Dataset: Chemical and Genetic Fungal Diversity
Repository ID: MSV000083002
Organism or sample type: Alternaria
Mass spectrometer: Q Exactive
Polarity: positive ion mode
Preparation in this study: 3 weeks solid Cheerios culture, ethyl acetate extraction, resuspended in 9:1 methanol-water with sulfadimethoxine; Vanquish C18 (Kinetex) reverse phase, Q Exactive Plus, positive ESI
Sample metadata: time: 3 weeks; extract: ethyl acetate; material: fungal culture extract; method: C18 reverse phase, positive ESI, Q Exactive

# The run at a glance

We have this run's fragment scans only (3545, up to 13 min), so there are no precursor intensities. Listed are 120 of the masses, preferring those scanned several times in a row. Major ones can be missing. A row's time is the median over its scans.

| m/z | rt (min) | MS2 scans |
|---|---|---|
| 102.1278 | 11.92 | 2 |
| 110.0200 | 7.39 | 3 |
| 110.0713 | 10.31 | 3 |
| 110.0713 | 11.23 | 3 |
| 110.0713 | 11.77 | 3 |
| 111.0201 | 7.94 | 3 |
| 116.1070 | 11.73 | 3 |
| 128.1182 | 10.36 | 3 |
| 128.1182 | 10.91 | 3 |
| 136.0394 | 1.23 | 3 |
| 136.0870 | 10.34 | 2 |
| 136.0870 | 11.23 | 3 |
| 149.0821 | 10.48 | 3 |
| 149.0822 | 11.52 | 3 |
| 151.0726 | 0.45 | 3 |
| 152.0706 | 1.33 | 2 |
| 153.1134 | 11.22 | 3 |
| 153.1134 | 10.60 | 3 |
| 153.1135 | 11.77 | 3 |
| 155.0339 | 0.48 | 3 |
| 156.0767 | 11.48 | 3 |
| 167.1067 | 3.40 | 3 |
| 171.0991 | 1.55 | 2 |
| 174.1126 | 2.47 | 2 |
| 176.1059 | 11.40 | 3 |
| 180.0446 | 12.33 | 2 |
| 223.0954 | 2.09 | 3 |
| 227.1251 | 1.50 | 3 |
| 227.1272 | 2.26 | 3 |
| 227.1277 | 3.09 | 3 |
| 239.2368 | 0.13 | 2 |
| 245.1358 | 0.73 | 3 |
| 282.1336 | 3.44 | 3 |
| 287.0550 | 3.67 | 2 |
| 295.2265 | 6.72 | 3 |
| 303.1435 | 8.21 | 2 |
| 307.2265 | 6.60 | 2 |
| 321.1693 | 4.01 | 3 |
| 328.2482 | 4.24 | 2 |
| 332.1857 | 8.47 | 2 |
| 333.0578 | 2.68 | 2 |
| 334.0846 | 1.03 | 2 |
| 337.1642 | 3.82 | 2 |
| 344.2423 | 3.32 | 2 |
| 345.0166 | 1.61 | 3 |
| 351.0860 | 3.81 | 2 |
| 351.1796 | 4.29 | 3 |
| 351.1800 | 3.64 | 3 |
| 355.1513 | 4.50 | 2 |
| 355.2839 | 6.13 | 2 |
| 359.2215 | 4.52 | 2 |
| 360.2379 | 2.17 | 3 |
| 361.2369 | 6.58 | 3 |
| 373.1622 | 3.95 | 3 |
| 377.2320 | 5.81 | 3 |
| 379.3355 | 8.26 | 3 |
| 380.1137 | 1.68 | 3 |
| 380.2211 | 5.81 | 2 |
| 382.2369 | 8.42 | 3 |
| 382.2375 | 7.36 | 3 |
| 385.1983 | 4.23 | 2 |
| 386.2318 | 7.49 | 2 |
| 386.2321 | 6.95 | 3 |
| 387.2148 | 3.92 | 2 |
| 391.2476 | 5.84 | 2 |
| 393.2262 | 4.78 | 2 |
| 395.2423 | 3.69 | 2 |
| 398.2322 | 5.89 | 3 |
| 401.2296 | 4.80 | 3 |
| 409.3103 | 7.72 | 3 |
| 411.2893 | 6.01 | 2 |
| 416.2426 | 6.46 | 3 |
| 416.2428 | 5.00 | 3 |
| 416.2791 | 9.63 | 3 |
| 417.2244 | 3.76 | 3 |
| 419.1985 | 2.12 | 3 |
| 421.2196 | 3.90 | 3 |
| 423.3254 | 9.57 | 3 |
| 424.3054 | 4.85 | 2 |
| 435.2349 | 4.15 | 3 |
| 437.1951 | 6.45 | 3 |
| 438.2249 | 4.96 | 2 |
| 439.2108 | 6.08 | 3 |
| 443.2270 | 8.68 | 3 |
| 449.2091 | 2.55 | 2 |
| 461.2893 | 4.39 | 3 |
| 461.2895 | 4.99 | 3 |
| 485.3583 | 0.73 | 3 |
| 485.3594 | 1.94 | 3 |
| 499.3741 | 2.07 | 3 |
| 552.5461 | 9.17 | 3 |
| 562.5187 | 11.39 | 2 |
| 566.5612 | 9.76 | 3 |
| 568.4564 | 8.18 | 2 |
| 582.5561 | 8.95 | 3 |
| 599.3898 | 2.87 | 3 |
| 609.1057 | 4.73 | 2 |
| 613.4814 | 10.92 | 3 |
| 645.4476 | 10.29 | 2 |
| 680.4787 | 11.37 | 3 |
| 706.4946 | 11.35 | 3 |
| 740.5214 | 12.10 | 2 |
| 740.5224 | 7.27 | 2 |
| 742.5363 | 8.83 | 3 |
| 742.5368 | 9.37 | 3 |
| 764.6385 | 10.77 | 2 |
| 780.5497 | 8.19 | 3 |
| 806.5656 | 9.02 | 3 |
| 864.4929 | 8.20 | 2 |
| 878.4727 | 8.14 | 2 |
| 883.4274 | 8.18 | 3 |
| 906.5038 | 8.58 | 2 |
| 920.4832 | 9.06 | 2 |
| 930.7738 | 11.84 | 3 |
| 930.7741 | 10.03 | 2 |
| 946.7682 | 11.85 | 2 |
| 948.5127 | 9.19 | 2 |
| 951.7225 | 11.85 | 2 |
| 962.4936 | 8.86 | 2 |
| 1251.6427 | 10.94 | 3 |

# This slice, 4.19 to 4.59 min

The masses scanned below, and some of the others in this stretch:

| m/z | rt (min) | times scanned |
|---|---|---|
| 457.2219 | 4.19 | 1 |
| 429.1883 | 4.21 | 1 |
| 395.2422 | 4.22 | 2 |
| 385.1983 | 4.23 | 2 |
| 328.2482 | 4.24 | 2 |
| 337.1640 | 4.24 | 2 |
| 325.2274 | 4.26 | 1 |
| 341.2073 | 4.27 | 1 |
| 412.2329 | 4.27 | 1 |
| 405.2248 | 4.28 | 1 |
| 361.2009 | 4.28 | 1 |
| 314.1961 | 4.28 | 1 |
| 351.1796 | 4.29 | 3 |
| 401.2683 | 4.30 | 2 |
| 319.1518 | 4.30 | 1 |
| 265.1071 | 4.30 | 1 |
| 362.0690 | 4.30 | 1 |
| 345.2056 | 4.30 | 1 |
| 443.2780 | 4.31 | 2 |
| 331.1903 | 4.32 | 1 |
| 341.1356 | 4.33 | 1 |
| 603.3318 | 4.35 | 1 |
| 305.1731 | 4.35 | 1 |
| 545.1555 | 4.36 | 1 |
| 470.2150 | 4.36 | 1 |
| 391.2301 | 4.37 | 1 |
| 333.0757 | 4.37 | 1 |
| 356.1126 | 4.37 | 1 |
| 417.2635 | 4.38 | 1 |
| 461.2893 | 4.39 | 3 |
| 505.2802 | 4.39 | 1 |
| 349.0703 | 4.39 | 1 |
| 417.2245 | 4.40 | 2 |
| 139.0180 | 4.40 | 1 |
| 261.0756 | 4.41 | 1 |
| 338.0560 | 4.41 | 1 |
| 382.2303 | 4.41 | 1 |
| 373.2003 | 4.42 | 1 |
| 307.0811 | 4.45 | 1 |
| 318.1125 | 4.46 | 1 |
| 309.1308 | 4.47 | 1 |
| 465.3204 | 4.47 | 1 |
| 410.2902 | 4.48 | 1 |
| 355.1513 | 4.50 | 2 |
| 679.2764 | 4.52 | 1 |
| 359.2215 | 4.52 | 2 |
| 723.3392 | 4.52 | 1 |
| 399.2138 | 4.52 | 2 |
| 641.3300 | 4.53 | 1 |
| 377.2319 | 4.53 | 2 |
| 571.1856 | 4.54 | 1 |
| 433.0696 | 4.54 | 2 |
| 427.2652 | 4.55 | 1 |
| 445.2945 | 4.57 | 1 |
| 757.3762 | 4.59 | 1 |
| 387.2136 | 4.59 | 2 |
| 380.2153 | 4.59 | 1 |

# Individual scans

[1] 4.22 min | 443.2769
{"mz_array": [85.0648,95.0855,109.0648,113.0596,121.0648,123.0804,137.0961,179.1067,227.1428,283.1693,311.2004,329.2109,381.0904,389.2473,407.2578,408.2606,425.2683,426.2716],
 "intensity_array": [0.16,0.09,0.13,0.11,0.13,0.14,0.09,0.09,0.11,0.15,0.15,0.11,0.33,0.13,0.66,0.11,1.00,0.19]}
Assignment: Likely formula C27H38O5 ([M+H]+, ion C27H39O5+).
Annotated peaks:
  85.0648 C5H9O+
  95.0855 C7H11+
  109.0648 C7H9O+
  113.0596 C6H9O2+
  121.0648 C8H9O+
  123.0804 C8H11O+
  137.0961 C9H13O+
  179.1067 C11H15O2+
  227.1428 C16H19O+
  283.1693 C19H23O2+
  311.2004 C21H27O2+
  329.2109 C21H29O3+
  389.2473 C27H33O2+ (loss of 3 H2O)
  407.2578 C27H35O3+ (loss of 2 H2O)
  425.2683 C27H37O4+ (loss of H2O)

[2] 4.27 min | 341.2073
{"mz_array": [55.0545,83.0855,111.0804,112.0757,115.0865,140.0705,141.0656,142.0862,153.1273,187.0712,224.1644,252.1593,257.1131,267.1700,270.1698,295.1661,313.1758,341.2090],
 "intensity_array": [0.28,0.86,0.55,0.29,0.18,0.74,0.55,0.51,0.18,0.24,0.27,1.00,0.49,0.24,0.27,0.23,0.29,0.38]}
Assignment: Tentative composition C20H30NaO3+. Possibly formed in the source.

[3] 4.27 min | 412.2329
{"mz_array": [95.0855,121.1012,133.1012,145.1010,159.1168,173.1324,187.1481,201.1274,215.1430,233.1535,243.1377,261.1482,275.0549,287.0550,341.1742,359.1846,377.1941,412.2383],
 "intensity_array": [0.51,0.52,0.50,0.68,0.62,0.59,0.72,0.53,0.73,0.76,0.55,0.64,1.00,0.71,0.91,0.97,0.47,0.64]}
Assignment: Likely formula C21H30O7 ([M+NH4]+, ion C21H34NO7+).
Annotated peaks:
  95.0855 C7H11+
  133.1012 C10H13+
  145.1010 C11H13+
  159.1168 C12H15+
  173.1324 C13H17+
  187.1481 C14H19+
  201.1274 C14H17O+
  215.1430 C15H19O+
  233.1535 C15H21O2+
  261.1482 C16H21O3+
  341.1742 C21H25O4+
  359.1846 C21H27O5+ (loss of 2 H2O + NH3)

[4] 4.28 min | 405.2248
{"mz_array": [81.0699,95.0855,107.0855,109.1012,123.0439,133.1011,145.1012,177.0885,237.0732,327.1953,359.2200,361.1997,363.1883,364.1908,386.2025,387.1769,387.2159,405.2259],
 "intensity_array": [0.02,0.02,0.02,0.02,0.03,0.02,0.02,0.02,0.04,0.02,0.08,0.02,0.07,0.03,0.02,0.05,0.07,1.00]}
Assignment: Mass differences fit CH2O2 to 359.2200. Small ions: 145.1012 C11H13+, 133.1011 C10H13+, 123.0439 C7H7O2+, 109.1012 C8H13+, 107.0855 C8H11+, 95.0855 C7H11+, 81.0699 C6H9+.

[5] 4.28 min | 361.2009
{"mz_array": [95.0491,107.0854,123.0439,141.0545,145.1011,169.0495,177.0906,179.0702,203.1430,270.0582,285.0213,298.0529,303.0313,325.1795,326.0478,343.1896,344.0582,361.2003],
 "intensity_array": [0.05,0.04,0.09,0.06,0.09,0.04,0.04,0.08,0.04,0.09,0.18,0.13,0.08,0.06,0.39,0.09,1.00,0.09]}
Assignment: Composition C21H29O5+; not identified further. Much of the strong signal is not assigned to this ion.

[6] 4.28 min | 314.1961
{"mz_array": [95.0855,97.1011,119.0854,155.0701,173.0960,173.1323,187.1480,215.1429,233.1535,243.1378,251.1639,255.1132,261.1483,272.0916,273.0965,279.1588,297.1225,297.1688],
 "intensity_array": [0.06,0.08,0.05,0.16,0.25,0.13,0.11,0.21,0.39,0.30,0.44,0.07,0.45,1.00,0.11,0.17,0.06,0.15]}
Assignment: Likely formula C16H24O5 ([M+NH4]+, ion C16H28NO5+).
Annotated peaks:
  95.0855 C7H11+
  97.1011 C7H13+
  119.0854 C9H11+
  155.0701 C8H11O3+
  173.1323 C13H17+
  187.1480 C14H19+
  215.1429 C15H19O+
  233.1535 C15H21O2+
  243.1378 C16H19O2+
  251.1639 C15H23O3+ (loss of CH5NO2)
  261.1483 C16H21O3+ (loss of 2 H2O + NH3)
  279.1588 C16H23O4+ (loss of H2O + NH3)
  297.1688 C16H25O5+ (loss of NH3)

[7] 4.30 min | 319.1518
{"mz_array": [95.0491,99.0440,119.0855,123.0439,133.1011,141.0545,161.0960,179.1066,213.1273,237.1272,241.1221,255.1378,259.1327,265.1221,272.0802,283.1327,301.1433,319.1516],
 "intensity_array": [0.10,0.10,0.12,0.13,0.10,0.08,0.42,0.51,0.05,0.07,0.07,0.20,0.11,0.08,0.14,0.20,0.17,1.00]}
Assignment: Appears at about the same time as scan 6, and the two masses fit one molecule, C16H24O5, as [M+NH4]+ there and [M+Na]+ here. From this scan alone: Small ions: 141.0545 C7H9O3+, 133.1011 C10H13+, 123.0439 C7H7O2+, 119.0855 C9H11+, 99.0440 C5H7O2+, 95.0491 C6H7O+.

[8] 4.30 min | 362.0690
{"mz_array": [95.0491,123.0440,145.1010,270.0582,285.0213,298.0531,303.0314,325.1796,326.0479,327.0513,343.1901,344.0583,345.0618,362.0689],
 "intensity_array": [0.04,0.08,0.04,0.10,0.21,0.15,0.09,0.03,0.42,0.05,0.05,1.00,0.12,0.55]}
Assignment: Likely formula C17H15NO6S ([M+H]+, ion C17H16NO6S+).
Annotated peaks:
  123.0440 C7H7O2+
  145.1010 C11H13+
  270.0582 C15H12NO2S+ (loss of C2H4O4)
  285.0213 C15H9O4S+ (loss of C2H7NO2)
  298.0531 C16H12NO3S+ (loss of CH2O2 + H2O)
  303.0314 C15H11O5S+ (loss of C2H5NO)
  326.0479 C17H12NO4S+ (loss of 2 H2O)
  344.0583 C17H14NO5S+ (loss of H2O)
  362.0689 C17H16NO6S+ precursor

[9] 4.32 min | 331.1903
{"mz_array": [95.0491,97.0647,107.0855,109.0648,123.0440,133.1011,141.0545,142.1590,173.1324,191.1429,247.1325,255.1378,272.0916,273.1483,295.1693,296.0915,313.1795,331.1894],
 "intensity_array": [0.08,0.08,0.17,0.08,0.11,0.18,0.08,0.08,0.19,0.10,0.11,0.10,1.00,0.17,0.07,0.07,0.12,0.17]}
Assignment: Composition C20H27O4+; not identified further.
Annotated peaks:
  95.0491 C6H7O+
  97.0647 C6H9O+
  107.0855 C8H11+
  109.0648 C7H9O+
  123.0440 C7H7O2+
  133.1011 C10H13+
  141.0545 C7H9O3+
  173.1324 C13H17+
  191.1429 C13H19O+
  247.1325 C15H19O3+ (loss of C5H8O)
  255.1378 C17H19O2+ (loss of C3H8O2)
  273.1483 C17H21O3+ (loss of C3H6O)
  295.1693 C20H23O2+ (loss of 2 H2O)
  313.1795 C20H25O3+ (loss of H2O)
  331.1894 C20H27O4+ precursor

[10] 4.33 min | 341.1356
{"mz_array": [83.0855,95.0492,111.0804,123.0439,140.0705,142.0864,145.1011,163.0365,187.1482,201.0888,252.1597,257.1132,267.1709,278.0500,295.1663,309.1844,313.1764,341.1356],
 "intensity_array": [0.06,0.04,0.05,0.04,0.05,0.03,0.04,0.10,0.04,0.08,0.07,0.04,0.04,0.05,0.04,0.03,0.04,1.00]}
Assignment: Likely formula C18H22O5 ([M+Na]+, ion C18H22NaO5+).
Annotated peaks:
  83.0855 C6H11+
  95.0492 C6H7O+
  111.0804 C7H11O+
  123.0439 C7H7O2+
  145.1011 C11H13+
  163.0365 C7H8NaO3+
  187.1482 C14H19+
  201.0888 C11H14NaO2+
  341.1356 C18H22NaO5+ precursor

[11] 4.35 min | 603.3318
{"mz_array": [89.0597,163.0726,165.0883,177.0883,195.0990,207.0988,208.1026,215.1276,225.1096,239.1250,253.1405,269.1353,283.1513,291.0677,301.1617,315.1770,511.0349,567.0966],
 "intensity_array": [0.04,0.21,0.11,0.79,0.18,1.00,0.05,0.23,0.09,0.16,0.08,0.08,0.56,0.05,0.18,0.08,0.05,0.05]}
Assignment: Unknown.

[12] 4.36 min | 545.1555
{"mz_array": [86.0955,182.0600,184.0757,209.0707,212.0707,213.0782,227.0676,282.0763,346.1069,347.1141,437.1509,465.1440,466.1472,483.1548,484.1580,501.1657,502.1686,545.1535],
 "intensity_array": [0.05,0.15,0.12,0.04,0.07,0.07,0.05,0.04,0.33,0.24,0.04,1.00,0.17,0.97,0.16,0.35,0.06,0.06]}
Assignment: Mass differences fit CO2 to 501.1657. Tentative formulas, best first: C30H29N2O4S2+, score 0.15.

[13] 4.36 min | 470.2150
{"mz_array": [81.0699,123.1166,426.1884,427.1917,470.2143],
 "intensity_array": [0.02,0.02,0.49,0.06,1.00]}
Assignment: Likely formula C24H33NO7 ([M+Na]+, ion C24H33NNaO7+).
Annotated peaks:
  426.1884 C22H29NNaO6+ (loss of C2H4O)
  470.2143 C24H33NNaO7+ precursor

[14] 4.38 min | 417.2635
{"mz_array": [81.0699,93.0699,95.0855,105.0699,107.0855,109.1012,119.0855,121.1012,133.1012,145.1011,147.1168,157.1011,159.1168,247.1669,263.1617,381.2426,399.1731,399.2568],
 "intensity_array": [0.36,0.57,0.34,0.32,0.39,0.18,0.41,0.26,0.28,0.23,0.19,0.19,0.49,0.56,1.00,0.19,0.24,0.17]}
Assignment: Likely formula C25H36O5 ([M+H]+, ion C25H37O5+).
Annotated peaks:
  81.0699 C6H9+
  93.0699 C7H9+
  95.0855 C7H11+
  105.0699 C8H9+
  107.0855 C8H11+
  109.1012 C8H13+
  119.0855 C9H11+
  133.1012 C10H13+
  145.1011 C11H13+
  147.1168 C11H15+
  157.1011 C12H13+
  159.1168 C12H15+
  381.2426 C25H33O3+ (loss of 2 H2O)

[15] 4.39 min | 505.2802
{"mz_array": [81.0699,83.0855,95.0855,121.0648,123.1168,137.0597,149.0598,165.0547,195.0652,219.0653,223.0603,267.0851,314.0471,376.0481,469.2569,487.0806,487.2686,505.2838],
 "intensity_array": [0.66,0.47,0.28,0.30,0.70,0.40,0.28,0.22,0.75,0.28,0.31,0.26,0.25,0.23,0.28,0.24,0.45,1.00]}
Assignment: Mass differences fit H2O to 487.2686. Tentative formulas, best first: C28H41O8+, score 0.79. Under C28H41O8+: fragment formulas: 487.2686 C28H39O7+, 469.2569 C28H37O6+, 223.0603 C11H11O5+, 219.0653 C12H11O4+, 195.0652 C10H11O4+, 165.0547 C9H9O3+, 149.0598 C9H9O2+, 137.0597 C8H9O2+, 123.1168 C9H15+, 121.0648 C8H9O+, 95.0855 C7H11+, 83.0855 C6H11+, 81.0699 C6H9+.

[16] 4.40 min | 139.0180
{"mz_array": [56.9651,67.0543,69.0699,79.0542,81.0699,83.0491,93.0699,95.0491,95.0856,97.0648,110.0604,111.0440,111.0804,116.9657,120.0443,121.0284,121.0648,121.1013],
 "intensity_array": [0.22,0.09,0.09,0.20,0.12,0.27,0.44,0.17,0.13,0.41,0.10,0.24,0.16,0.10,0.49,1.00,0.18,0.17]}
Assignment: Likely calcium adduct ion: CaC4H7N2O+. A better scan would help confirm this.

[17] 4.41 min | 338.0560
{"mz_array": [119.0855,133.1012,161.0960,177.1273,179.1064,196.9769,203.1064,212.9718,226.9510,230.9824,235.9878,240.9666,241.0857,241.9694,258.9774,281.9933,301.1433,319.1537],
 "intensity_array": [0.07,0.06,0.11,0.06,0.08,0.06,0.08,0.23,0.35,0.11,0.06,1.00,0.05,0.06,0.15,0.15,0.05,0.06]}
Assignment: Likely inorganic or metal-containing ion. A better scan would help confirm this.

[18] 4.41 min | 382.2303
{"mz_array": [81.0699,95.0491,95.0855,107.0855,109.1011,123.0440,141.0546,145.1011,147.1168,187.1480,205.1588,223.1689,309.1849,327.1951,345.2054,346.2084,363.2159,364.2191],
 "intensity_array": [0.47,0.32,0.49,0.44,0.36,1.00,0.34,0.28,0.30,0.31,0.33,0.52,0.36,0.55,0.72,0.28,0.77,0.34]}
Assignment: Likely formula C21H32O6 ([M+H]+, ion C21H33O6+). What was isolated is the M+1 isotope of that ion.

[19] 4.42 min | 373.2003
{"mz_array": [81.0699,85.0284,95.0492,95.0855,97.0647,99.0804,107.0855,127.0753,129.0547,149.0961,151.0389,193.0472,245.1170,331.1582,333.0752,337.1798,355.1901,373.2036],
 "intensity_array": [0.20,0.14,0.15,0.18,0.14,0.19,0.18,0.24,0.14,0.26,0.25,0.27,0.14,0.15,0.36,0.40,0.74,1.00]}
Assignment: Mass differences fit H2O to 355.1901, 2 H2O to 337.1798. Small ions: 149.0961 C10H13O+, 129.0547 C6H9O3+, 127.0753 C7H11O2+, 107.0855 C8H11+, 99.0804 C6H11O+, 97.0647 C6H9O+, 95.0855 C7H11+, 95.0492 C6H7O+, 85.0284 C4H5O2+, 81.0699 C6H9+.

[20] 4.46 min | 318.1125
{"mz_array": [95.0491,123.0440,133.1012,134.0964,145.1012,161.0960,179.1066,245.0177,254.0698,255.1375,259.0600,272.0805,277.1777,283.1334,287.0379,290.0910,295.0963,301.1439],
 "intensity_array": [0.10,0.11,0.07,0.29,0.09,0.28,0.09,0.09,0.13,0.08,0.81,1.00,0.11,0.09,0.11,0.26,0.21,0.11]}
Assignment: Small ions: 134.0964 C9H12N+, 133.1012 C10H13+, 123.0440 C7H7O2+, 95.0491 C6H7O+.

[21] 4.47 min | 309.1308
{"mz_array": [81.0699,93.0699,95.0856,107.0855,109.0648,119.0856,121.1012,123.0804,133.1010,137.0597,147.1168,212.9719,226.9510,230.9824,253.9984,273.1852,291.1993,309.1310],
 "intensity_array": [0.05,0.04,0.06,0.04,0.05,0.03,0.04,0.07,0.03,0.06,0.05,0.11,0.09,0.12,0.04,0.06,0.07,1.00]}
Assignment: Tentative composition C14H22NaO6+. A better scan would help confirm this.
Annotated peaks:
  81.0699 C6H9+
  93.0699 C7H9+
  95.0856 C7H11+
  107.0855 C8H11+
  109.0648 C7H9O+
  119.0856 C9H11+
  123.0804 C8H11O+
  133.1010 C10H13+
  137.0597 C8H9O2+
  147.1168 C11H15+
  309.1310 C14H22NaO6+ precursor

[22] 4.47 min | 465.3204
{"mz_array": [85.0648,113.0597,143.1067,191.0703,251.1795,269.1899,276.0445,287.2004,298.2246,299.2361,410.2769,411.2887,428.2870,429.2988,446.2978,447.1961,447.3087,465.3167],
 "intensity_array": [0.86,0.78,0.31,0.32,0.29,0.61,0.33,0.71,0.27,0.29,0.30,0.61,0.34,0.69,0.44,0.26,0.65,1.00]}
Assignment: Mass differences fit 2 H2O to 429.2988, 3 H2O to 411.2887. Tentative formulas, best first: C27H45O6+, score 0.88. Under C27H45O6+: fragment formulas: 429.2988 C27H41O4+, 411.2887 C27H39O3+, 299.2361 C21H31O+, 287.2004 C19H27O2+, 251.1795 C19H23+, 191.0703 C11H11O3+, 143.1067 C8H15O2+, 113.0597 C6H9O2+, 85.0648 C5H9O+.

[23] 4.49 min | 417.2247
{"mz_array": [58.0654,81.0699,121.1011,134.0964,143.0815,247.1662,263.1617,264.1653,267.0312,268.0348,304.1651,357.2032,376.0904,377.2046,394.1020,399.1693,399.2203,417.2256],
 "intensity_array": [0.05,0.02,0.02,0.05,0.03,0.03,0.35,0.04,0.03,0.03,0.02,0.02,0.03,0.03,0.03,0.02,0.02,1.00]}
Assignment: Likely formula C22H34O6 ([M+Na]+, ion C22H34NaO6+).
Annotated peaks:
  81.0699 C6H9+
  247.1662 C14H24NaO2+
  263.1617 C14H24NaO3+
  357.2032 C20H30NaO4+ (loss of C2H4O2)
  417.2256 C22H34NaO6+ precursor

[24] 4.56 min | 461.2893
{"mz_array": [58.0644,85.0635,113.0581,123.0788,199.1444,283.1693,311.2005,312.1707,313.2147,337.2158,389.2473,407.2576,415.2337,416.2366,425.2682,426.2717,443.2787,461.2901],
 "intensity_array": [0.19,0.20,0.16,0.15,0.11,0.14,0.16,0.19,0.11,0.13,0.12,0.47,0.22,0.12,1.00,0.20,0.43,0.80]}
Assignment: Likely formula C27H40O6 ([M+H]+, ion C27H41O6+).
Annotated peaks:
  283.1693 C19H23O2+
  311.2005 C21H27O2+
  389.2473 C27H33O2+
  407.2576 C27H35O3+ (loss of 3 H2O)
  425.2682 C27H37O4+ (loss of 2 H2O)
  443.2787 C27H39O5+ (loss of H2O)
  461.2901 C27H41O6+ precursor

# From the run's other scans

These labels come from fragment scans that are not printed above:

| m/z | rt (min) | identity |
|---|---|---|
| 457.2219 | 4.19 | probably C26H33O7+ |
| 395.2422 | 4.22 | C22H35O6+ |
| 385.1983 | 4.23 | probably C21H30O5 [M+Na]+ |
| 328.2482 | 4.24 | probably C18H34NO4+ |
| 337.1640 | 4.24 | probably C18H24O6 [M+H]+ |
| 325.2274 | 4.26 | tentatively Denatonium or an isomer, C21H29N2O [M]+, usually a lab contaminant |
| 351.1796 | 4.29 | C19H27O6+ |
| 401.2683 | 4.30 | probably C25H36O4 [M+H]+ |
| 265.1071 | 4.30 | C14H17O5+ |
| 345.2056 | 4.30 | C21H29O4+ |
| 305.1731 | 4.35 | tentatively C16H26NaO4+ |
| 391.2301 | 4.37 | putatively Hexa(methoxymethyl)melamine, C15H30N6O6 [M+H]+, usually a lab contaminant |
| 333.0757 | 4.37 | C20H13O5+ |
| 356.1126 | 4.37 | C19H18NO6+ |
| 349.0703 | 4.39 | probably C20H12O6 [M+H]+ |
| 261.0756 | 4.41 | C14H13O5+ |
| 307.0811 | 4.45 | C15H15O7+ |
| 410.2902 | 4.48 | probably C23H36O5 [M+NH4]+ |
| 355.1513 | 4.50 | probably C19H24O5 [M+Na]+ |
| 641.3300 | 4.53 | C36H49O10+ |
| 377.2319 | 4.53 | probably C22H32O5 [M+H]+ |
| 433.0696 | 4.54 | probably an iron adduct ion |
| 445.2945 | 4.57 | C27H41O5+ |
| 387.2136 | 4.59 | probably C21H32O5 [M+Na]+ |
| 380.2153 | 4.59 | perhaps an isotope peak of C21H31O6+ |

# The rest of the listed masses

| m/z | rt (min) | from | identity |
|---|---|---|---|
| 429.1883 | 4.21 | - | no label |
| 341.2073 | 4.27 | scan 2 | tentatively C20H30NaO3+ |
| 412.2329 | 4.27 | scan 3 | probably C21H30O7 [M+NH4]+ |
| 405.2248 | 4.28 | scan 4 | no label |
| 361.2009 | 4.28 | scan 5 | probably C21H29O5+ (the spectrum may be mixed) |
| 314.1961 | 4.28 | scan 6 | probably C16H24O5 [M+NH4]+ |
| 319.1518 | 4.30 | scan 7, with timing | probably [M+Na]+ of the molecule that gives 314.1961 (C16H24O5) |
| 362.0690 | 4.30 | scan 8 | probably C17H15NO6S [M+H]+ |
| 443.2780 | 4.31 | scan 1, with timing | probably [M+H-H2O]+ of the molecule that gives 461.2893 (C27H40O6) |
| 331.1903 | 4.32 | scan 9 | C20H27O4+ |
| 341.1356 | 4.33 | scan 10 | probably C18H22O5 [M+Na]+ |
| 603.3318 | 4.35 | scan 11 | no label |
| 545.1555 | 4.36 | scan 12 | no label |
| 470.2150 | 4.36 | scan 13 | probably C24H33NO7 [M+Na]+ |
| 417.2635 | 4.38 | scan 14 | probably C25H36O5 [M+H]+ |
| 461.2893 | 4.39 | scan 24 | probably C27H40O6 [M+H]+ |
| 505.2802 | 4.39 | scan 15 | no label |
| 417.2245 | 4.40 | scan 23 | probably C22H34O6 [M+Na]+ |
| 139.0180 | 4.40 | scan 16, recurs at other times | probably a calcium adduct ion (perhaps background, or a peak's tail) |
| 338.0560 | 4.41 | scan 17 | probably an inorganic or metal-containing ion |
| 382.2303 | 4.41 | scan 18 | perhaps an isotope peak of C21H33O6+ |
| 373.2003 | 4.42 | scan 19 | no label |
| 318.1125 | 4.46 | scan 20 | no label |
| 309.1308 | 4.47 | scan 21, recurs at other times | tentatively C14H22NaO6+ (perhaps background, or a peak's tail) |
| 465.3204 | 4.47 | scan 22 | no label |
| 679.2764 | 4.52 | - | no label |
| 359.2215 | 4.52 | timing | probably [M+H-H2O]+ of the molecule that gives 377.2319 (C22H32O5) |
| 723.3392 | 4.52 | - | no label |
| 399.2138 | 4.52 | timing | probably [M+Na]+ of the molecule that gives 377.2319 (C22H32O5) |
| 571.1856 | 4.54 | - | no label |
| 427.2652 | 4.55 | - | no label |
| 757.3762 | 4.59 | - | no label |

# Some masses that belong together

- At 4.28 min, 2 masses probably come from one molecule, C16H24O5: 314.1961 [M+NH4]+ and 319.1518 [M+Na]+.
- At 4.39 min, 2 masses probably come from one molecule, C27H40O6: 461.2893 [M+H]+ and 443.2780 [M+H-H2O]+.
- At 4.53 min, 3 masses probably come from one molecule, C22H32O5: 377.2319 [M+H]+, 399.2138 [M+Na]+ and 359.2215 [M+H-H2O]+.